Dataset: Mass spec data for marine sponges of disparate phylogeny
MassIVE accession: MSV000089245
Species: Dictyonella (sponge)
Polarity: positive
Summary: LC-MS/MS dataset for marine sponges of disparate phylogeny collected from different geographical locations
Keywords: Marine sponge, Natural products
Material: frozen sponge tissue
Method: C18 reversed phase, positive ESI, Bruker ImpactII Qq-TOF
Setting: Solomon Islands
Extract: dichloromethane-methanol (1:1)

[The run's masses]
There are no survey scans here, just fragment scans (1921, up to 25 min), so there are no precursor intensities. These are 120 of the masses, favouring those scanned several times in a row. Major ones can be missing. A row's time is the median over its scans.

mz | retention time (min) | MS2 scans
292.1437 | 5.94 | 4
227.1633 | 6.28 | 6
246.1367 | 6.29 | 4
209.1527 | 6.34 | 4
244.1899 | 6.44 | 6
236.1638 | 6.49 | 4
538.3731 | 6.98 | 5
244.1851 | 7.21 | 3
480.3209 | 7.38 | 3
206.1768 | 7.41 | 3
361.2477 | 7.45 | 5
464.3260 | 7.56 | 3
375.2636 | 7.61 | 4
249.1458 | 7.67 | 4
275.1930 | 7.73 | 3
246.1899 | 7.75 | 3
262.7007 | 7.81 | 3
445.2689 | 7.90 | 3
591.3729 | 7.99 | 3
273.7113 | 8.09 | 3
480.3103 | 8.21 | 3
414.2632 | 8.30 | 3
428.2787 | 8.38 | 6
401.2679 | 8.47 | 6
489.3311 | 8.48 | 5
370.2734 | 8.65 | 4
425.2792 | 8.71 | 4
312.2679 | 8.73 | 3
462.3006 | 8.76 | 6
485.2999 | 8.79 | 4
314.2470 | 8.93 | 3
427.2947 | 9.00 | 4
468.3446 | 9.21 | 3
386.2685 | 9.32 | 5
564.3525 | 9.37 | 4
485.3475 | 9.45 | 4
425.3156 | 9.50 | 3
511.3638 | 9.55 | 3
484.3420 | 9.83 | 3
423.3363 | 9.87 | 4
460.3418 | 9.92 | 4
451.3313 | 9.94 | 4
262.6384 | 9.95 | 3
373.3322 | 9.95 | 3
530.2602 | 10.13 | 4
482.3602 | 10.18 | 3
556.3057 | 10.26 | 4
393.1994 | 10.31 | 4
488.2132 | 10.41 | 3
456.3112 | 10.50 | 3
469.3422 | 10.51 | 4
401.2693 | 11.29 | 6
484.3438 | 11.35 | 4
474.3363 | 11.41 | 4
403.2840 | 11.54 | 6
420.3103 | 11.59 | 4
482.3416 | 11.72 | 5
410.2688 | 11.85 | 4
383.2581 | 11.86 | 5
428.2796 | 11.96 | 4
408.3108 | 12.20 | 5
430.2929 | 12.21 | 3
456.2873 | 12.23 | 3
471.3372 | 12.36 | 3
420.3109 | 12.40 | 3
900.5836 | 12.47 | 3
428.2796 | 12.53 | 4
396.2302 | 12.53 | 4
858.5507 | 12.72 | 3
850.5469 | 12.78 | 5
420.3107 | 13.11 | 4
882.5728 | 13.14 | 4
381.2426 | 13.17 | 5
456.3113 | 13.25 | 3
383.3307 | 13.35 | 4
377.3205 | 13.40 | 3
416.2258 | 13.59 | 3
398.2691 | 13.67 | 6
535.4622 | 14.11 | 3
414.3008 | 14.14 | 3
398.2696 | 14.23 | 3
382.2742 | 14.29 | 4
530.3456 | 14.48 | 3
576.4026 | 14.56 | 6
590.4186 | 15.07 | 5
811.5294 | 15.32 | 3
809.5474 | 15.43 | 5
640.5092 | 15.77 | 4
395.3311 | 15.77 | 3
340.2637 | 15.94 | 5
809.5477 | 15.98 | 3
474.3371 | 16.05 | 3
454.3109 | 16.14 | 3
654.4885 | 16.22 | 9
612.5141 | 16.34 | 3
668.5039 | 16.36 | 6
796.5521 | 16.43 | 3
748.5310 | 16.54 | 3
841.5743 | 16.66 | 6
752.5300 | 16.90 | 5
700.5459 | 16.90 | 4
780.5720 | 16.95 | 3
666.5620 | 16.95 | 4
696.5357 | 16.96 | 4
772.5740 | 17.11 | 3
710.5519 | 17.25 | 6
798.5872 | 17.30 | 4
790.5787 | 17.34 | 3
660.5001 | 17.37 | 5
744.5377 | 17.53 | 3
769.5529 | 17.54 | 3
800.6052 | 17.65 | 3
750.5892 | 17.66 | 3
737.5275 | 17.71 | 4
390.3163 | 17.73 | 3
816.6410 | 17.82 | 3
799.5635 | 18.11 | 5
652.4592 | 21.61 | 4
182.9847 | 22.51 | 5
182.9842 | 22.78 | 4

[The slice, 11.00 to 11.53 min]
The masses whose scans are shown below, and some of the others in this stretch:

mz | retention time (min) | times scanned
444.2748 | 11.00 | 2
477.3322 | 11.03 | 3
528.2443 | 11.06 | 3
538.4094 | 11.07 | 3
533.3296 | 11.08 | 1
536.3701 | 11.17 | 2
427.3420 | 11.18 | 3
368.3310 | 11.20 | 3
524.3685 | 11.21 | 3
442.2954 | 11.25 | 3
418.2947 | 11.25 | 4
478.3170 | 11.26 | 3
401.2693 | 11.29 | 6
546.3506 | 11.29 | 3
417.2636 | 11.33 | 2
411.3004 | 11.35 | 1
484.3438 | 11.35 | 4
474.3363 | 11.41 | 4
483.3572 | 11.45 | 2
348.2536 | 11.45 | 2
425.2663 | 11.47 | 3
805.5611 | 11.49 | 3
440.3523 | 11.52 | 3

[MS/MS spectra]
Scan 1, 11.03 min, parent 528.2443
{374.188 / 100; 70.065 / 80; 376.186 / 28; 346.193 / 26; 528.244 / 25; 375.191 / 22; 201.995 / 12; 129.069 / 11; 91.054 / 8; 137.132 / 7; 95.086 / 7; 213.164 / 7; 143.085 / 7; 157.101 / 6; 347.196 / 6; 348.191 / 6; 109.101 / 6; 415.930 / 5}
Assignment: Fragments with one fitting formula: 157.101 C12H13+, 143.085 C11H11+, 129.069 C10H9+, 109.101 C8H13+, 95.086 C7H11+, 91.054 C7H7+, 70.065 C4H8N+. Often a marker: 70.065 (proline immonium); isomers are possible.

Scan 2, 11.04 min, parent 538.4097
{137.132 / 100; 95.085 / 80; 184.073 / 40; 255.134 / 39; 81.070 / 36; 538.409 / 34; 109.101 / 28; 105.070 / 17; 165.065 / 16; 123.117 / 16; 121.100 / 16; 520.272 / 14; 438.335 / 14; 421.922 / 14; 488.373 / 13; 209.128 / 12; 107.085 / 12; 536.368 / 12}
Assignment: Fragments with one fitting formula: 107.085 C8H11+, 105.070 C8H9+, 95.085 C7H11+, 81.070 C6H9+.

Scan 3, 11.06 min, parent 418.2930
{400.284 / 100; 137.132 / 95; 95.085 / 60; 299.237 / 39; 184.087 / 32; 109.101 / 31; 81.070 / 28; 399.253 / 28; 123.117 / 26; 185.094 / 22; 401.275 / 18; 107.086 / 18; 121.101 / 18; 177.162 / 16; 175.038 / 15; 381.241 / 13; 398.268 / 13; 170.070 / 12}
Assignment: Neutral losses: H2O to 400.284. Fragments with one fitting formula: 107.086 C8H11+, 95.085 C7H11+, 81.070 C6H9+. Tentative formulas, best first: C23H41NNaO4+, score 0.11.

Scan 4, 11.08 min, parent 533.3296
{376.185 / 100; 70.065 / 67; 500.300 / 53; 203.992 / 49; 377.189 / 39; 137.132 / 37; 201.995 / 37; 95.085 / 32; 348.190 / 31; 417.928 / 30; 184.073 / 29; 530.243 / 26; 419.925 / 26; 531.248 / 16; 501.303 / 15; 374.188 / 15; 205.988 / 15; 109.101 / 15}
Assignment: Fragments with one fitting formula: 109.101 C8H13+, 95.085 C7H11+, 70.065 C4H8N+. Often a marker: 70.065 (proline immonium); isomers are possible.

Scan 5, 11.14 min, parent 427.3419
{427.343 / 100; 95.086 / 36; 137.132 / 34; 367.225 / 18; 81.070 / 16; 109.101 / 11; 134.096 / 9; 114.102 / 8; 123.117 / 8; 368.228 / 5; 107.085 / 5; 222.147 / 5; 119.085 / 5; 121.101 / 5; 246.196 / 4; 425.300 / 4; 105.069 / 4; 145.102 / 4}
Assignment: Ion C24H44N4NaO+, likely [M+Na]+ of C24H44N4O; structure open. Another ion of the same compound would help confirm this.
Fragment ions:
427.343: C24H44N4NaO+ (precursor)
246.196: C15H24N3+
145.102: C11H13+
134.096: C9H12N+
119.085: C9H11+
114.102: C5H12N3+
109.101: C8H13+
107.085: C8H11+
105.069: C8H9+
95.086: C7H11+
81.070: C6H9+

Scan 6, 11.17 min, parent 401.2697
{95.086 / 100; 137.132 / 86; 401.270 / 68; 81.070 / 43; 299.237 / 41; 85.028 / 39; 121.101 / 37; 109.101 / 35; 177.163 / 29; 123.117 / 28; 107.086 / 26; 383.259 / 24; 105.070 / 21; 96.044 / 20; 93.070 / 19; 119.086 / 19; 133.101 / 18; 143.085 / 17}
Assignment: Composition C25H37O4+; not identified further. Class: Prenol lipids.
Fragment ions:
401.270: C25H37O4+ (precursor)
383.259: C25H35O3+
299.237: C21H31O+
177.163: C13H21+
143.085: C11H11+
133.101: C10H13+
119.086: C9H11+
109.101: C8H13+
107.086: C8H11+
105.070: C8H9+
95.086: C7H11+
93.070: C7H9+
85.028: C4H5O2+
81.070: C6H9+

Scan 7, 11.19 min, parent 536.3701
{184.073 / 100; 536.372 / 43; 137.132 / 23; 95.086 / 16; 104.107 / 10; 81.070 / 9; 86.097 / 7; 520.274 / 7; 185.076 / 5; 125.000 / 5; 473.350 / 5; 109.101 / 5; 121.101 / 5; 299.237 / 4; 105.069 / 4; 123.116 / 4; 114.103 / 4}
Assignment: lysophosphatidylcholine; LPC 19:1; C27H54NO7P; [M+H]+.
Fragment ions:
536.372: C27H55NO7P+ (precursor)
184.073: C5H15NO4P+
125.000: C2H6O4P+
109.101: C8H13+
104.107: C5H14NO+
95.086: C7H11+
86.097: C5H12N+
81.070: C6H9+

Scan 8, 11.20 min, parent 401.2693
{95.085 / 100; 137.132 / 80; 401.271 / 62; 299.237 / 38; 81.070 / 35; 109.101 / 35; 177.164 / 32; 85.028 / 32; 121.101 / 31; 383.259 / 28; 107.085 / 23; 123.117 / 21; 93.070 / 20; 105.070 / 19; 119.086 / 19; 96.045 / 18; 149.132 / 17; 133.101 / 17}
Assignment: Composition C25H37O4+; not identified further. Class: Prenol lipids.
Fragment ions:
401.271: C25H37O4+ (precursor)
383.259: C25H35O3+
299.237: C21H31O+
177.164: C13H21+
149.132: C11H17+
133.101: C10H13+
119.086: C9H11+
109.101: C8H13+
107.085: C8H11+
105.070: C8H9+
95.085: C7H11+
93.070: C7H9+
85.028: C4H5O2+
81.070: C6H9+

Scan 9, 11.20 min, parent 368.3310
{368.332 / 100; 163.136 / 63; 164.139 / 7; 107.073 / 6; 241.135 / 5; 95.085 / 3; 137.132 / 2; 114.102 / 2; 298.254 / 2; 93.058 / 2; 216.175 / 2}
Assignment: Tentative formulas, best first: C26H42N+, score 0.75.

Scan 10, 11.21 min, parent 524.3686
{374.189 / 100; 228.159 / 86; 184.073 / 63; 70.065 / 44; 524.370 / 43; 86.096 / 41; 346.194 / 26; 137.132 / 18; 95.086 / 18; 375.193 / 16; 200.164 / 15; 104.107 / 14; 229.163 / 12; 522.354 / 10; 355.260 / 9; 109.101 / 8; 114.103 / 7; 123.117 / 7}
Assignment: Lipid: LPC 18:0 (C26H54NO7P, [M+H]+). Branching and the place of the chain on the backbone are not determined.
Fragment ions:
524.370: C26H55NO7P+ (precursor)
355.260: C17H40O5P+
228.159: C12H22NO3+
200.164: C11H22NO2+
184.073: C5H15NO4P+
109.101: C8H13+
104.107: C5H14NO+
95.086: C7H11+
86.096: C5H12N+
70.065: C4H8N+

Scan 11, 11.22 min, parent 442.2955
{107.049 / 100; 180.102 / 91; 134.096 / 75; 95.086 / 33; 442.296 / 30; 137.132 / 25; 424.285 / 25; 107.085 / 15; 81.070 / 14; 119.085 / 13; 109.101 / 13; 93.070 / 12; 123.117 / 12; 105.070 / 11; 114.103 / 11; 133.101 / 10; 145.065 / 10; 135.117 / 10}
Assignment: Composition C27H40NO4+; not identified further. Class: Macrolide lactams.
Fragment ions:
442.296: C27H40NO4+ (precursor)
424.285: C27H38NO3+
180.102: C10H14NO2+
145.065: C10H9O+
135.117: C10H15+
134.096: C9H12N+
133.101: C10H13+
119.085: C9H11+
109.101: C8H13+
107.085: C8H11+
107.049: C7H7O+
105.070: C8H9+
95.086: C7H11+
93.070: C7H9+
81.070: C6H9+

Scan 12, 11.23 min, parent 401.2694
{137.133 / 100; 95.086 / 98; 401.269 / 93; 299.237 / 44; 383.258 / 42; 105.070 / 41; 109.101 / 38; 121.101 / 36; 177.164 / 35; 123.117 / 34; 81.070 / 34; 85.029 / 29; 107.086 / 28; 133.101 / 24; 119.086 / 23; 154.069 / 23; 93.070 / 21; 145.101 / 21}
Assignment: Composition C25H37O4+; not identified further.
Fragment ions:
401.269: C25H37O4+ (precursor)
383.258: C25H35O3+
299.237: C21H31O+
177.164: C13H21+
145.101: C11H13+
133.101: C10H13+
119.086: C9H11+
109.101: C8H13+
107.086: C8H11+
105.070: C8H9+
95.086: C7H11+
93.070: C7H9+
85.029: C4H5O2+
81.070: C6H9+

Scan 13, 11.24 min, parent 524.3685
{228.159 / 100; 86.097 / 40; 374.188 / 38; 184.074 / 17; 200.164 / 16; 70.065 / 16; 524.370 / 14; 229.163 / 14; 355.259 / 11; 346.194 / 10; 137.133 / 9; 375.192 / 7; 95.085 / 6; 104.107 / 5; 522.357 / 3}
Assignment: Best ion formula, uncertain: C26H55NO7P+. Class: Glycerophospholipids. A better scan would help confirm this.
Fragment ions:
524.370: C26H55NO7P+ (precursor)
355.259: C17H40O5P+
228.159: C12H22NO3+
200.164: C11H22NO2+
184.074: C5H15NO4P+
104.107: C5H14NO+
95.085: C7H11+
86.097: C5H12N+
70.065: C4H8N+

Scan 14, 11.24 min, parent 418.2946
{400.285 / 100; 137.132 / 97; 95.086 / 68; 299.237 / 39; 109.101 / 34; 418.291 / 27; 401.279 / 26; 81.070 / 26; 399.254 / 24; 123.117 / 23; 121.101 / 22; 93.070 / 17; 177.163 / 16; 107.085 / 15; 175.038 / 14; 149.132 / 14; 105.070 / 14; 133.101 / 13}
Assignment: Composition C25H40NO4+; not identified further.
Fragment ions:
418.291: C25H40NO4+ (precursor)
400.285: C25H38NO3+
299.237: C21H31O+
177.163: C13H21+
175.038: C10H7O3+
149.132: C11H17+
133.101: C10H13+
109.101: C8H13+
107.085: C8H11+
105.070: C8H9+
95.086: C7H11+
93.070: C7H9+
81.070: C6H9+

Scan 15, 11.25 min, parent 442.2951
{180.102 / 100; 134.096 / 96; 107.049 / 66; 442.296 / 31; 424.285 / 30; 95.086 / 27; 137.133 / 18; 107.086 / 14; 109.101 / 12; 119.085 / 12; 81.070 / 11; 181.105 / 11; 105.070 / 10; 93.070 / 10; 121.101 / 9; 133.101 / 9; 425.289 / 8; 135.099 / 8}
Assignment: Composition C27H40NO4+; not identified further. Class: Macrolide lactams.
Fragment ions:
442.296: C27H40NO4+ (precursor)
424.285: C27H38NO3+
180.102: C10H14NO2+
134.096: C9H12N+
133.101: C10H13+
119.085: C9H11+
109.101: C8H13+
107.086: C8H11+
107.049: C7H7O+
105.070: C8H9+
95.086: C7H11+
93.070: C7H9+
81.070: C6H9+

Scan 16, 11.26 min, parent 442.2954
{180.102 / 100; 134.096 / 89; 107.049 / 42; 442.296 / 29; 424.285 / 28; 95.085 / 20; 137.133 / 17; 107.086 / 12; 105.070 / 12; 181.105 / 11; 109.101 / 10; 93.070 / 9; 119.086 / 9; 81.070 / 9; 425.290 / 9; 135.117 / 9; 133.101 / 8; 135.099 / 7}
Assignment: Composition C27H40NO4+; not identified further. Class: Macrolide lactams.
Fragment ions:
442.296: C27H40NO4+ (precursor)
424.285: C27H38NO3+
180.102: C10H14NO2+
135.117: C10H15+
134.096: C9H12N+
133.101: C10H13+
119.086: C9H11+
109.101: C8H13+
107.086: C8H11+
107.049: C7H7O+
105.070: C8H9+
95.085: C7H11+
93.070: C7H9+
81.070: C6H9+

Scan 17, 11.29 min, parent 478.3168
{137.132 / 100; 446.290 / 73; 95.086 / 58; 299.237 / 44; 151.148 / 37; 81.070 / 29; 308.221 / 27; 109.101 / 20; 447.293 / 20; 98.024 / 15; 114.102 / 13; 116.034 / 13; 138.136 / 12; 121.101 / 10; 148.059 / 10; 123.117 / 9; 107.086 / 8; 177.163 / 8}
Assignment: Ion C27H44NO6+, likely [M+H]+ of C27H43NO6; structure open.
Fragment ions:
446.290: C26H40NO5+
308.221: C18H30NO3+
299.237: C21H31O+
177.163: C13H21+
151.148: C11H19+
148.059: C5H10NO4+
116.034: C4H6NO3+
109.101: C8H13+
107.086: C8H11+
98.024: C4H4NO2+
95.086: C7H11+
81.070: C6H9+

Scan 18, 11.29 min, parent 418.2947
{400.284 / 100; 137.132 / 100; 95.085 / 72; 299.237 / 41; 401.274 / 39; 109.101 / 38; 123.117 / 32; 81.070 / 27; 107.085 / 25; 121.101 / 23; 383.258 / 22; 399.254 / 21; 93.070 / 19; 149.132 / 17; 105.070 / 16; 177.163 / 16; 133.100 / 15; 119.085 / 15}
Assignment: Composition C25H40NO4+; not identified further.
Fragment ions:
400.284: C25H38NO3+
383.258: C25H35O3+
299.237: C21H31O+
177.163: C13H21+
149.132: C11H17+
133.100: C10H13+
119.085: C9H11+
109.101: C8H13+
107.085: C8H11+
105.070: C8H9+
95.085: C7H11+
93.070: C7H9+
81.070: C6H9+

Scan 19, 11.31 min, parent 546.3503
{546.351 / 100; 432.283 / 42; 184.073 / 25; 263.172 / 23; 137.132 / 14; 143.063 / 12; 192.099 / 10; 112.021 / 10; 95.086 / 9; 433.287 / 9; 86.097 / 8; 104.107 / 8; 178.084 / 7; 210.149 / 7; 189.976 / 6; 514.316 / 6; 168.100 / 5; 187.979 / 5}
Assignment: Elutes with scan 10, and the two masses fit one molecule, C26H54NO7P, as [M+H]+ there and [M+Na]+ here. From this scan alone: Fragments with one fitting formula: 104.107 C5H14NO+, 95.086 C7H11+, 86.097 C5H12N+. Often a marker: 104.107 (choline); isomers are possible.

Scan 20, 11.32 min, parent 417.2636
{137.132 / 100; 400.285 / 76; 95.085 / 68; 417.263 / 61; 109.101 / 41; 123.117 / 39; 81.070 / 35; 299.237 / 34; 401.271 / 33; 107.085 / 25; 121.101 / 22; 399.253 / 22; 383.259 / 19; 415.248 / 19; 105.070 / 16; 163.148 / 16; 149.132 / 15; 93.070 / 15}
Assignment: Ion C25H37O5+, likely [M+H]+ of C25H36O5; structure open.
Ranked candidates for C25H36O5 [M+H]+:
manoalide, CC(=CCCC1=CCC(C2=CC(=O)OC2O)OC1O)CCC1=C(C)CCCC1(C)C, p=12%
CC(=CCCC(C=O)=CCC(O)C1=CC(=O)OC1O)CCC1=C(C)CCCC1(C)C, p=3%
not listed, p=85%
Fragment ions:
417.263: C25H37O5+ (precursor)
399.253: C25H35O4+
299.237: C21H31O+
163.148: C12H19+
149.132: C11H17+
109.101: C8H13+
107.085: C8H11+
105.070: C8H9+
95.085: C7H11+
93.070: C7H9+
81.070: C6H9+

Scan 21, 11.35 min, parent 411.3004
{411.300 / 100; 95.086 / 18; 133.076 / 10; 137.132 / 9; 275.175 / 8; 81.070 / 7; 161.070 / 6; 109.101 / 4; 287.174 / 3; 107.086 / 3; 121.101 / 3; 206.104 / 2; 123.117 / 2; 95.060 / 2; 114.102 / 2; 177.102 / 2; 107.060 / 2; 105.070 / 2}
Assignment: Best ion formula, uncertain: C26H39N2O2+.
Fragment ions:
411.300: C26H39N2O2+ (precursor)
287.174: C17H23N2O2+
275.175: C16H23N2O2+
177.102: C10H13N2O+
161.070: C9H9N2O+
133.076: C8H9N2+
109.101: C8H13+
107.086: C8H11+
107.060: C6H7N2+
105.070: C8H9+
95.086: C7H11+
95.060: C5H7N2+
81.070: C6H9+

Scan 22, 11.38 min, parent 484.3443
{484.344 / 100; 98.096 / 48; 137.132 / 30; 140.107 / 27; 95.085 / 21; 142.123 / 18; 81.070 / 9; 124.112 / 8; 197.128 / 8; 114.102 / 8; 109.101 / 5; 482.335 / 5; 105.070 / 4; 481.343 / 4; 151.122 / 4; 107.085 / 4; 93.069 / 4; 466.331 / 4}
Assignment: Fragments with one fitting formula: 124.112 C8H14N+, 109.101 C8H13+, 107.085 C8H11+, 105.070 C8H9+, 98.096 C6H12N+, 95.085 C7H11+, 81.070 C6H9+.

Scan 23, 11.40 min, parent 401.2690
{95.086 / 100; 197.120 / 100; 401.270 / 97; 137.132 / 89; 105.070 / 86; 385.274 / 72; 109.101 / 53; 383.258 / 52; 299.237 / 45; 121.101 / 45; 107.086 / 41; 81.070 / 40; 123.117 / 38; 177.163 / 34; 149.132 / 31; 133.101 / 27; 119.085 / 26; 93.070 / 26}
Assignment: Composition C25H37O4+; not identified further.
Fragment ions:
401.270: C25H37O4+ (precursor)
383.258: C25H35O3+
299.237: C21H31O+
177.163: C13H21+
149.132: C11H17+
133.101: C10H13+
119.085: C9H11+
109.101: C8H13+
107.086: C8H11+
105.070: C8H9+
95.086: C7H11+
93.070: C7H9+
81.070: C6H9+

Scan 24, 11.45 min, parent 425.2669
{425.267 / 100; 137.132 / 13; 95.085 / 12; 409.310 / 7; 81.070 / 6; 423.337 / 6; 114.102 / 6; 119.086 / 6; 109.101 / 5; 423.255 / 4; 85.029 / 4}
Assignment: Composition C25H38NaO4+; not identified further. Another ion of the same compound would help confirm this.
Fragment ions:
425.267: C25H38NaO4+ (precursor)
119.086: C9H11+
109.101: C8H13+
95.085: C7H11+
85.029: C4H5O2+
81.070: C6H9+

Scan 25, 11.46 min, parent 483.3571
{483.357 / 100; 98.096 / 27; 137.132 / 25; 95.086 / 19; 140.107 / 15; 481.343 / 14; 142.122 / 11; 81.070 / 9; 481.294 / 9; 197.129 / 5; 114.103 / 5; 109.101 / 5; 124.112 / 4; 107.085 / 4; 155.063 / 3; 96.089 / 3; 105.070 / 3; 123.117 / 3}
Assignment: Fragments with one fitting formula: 124.112 C8H14N+, 109.101 C8H13+, 105.070 C8H9+, 98.096 C6H12N+, 95.086 C7H11+, 81.070 C6H9+. Tentative formulas, best first: C30H47N2O3+, score 0.32.

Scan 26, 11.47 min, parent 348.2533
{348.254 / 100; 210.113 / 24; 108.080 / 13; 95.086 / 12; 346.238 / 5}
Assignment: Composition C21H34NO3+; not identified further.
Fragment ions:
348.254: C21H34NO3+ (precursor)
210.113: C11H16NO3+
108.080: C7H10N+
95.086: C7H11+

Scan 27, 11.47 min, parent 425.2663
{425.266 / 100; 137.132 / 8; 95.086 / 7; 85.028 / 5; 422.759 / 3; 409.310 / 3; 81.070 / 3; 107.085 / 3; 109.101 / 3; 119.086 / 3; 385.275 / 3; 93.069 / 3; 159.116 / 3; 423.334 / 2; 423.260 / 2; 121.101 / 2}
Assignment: Composition C25H38NaO4+; not identified further. Another ion of the same compound would help confirm this.
Fragment ions:
425.266: C25H38NaO4+ (precursor)
385.275: C25H37O3+
159.116: C12H15+
119.086: C9H11+
109.101: C8H13+
107.085: C8H11+
95.086: C7H11+
93.069: C7H9+
85.028: C4H5O2+
81.070: C6H9+

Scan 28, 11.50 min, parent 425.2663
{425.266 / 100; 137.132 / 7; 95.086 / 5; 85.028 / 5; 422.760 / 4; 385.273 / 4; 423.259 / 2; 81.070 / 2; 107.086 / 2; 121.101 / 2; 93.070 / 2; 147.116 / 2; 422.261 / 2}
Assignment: Composition C25H38NaO4+; not identified further. Another ion of the same compound would help confirm this.
Fragment ions:
147.116: C11H15+
107.086: C8H11+
95.086: C7H11+
93.070: C7H9+
85.028: C4H5O2+
81.070: C6H9+

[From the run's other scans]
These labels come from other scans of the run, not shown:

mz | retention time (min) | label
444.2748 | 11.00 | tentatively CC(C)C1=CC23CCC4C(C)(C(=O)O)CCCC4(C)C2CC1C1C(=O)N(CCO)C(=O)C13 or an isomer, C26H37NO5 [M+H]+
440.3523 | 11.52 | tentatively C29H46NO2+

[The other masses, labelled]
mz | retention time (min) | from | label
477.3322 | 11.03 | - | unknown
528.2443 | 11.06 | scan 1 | unknown
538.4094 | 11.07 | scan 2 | unknown
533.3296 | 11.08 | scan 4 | unknown
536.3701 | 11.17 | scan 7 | LPC 19:1, C27H54NO7P [M+H]+
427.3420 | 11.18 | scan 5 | probably C24H44N4O [M+Na]+
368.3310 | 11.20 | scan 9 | unknown
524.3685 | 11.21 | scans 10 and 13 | LPC 18:0, C26H54NO7P [M+H]+
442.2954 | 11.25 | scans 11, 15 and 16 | C27H40NO4+
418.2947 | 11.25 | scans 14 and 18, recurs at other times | C25H40NO4+ (perhaps background, or a peak's tail)
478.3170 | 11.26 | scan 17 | probably C27H43NO6 [M+H]+
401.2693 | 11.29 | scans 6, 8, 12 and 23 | C25H37O4+
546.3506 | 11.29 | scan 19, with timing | probably [M+Na]+ of the molecule that gives 524.3685 (LPC 18:0)
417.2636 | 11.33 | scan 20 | probably C25H36O5 [M+H]+
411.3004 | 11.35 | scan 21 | tentatively C26H39N2O2+
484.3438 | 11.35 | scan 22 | unknown
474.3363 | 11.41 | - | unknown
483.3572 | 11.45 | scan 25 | unknown
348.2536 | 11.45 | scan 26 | C21H34NO3+
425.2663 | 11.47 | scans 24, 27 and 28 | probably C25H38NaO4+
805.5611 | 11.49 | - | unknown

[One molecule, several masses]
- At 11.21 min, 2 masses probably come from one molecule, LPC 18:0 (C26H54NO7P): 524.3685 [M+H]+ and 546.3506 [M+Na]+.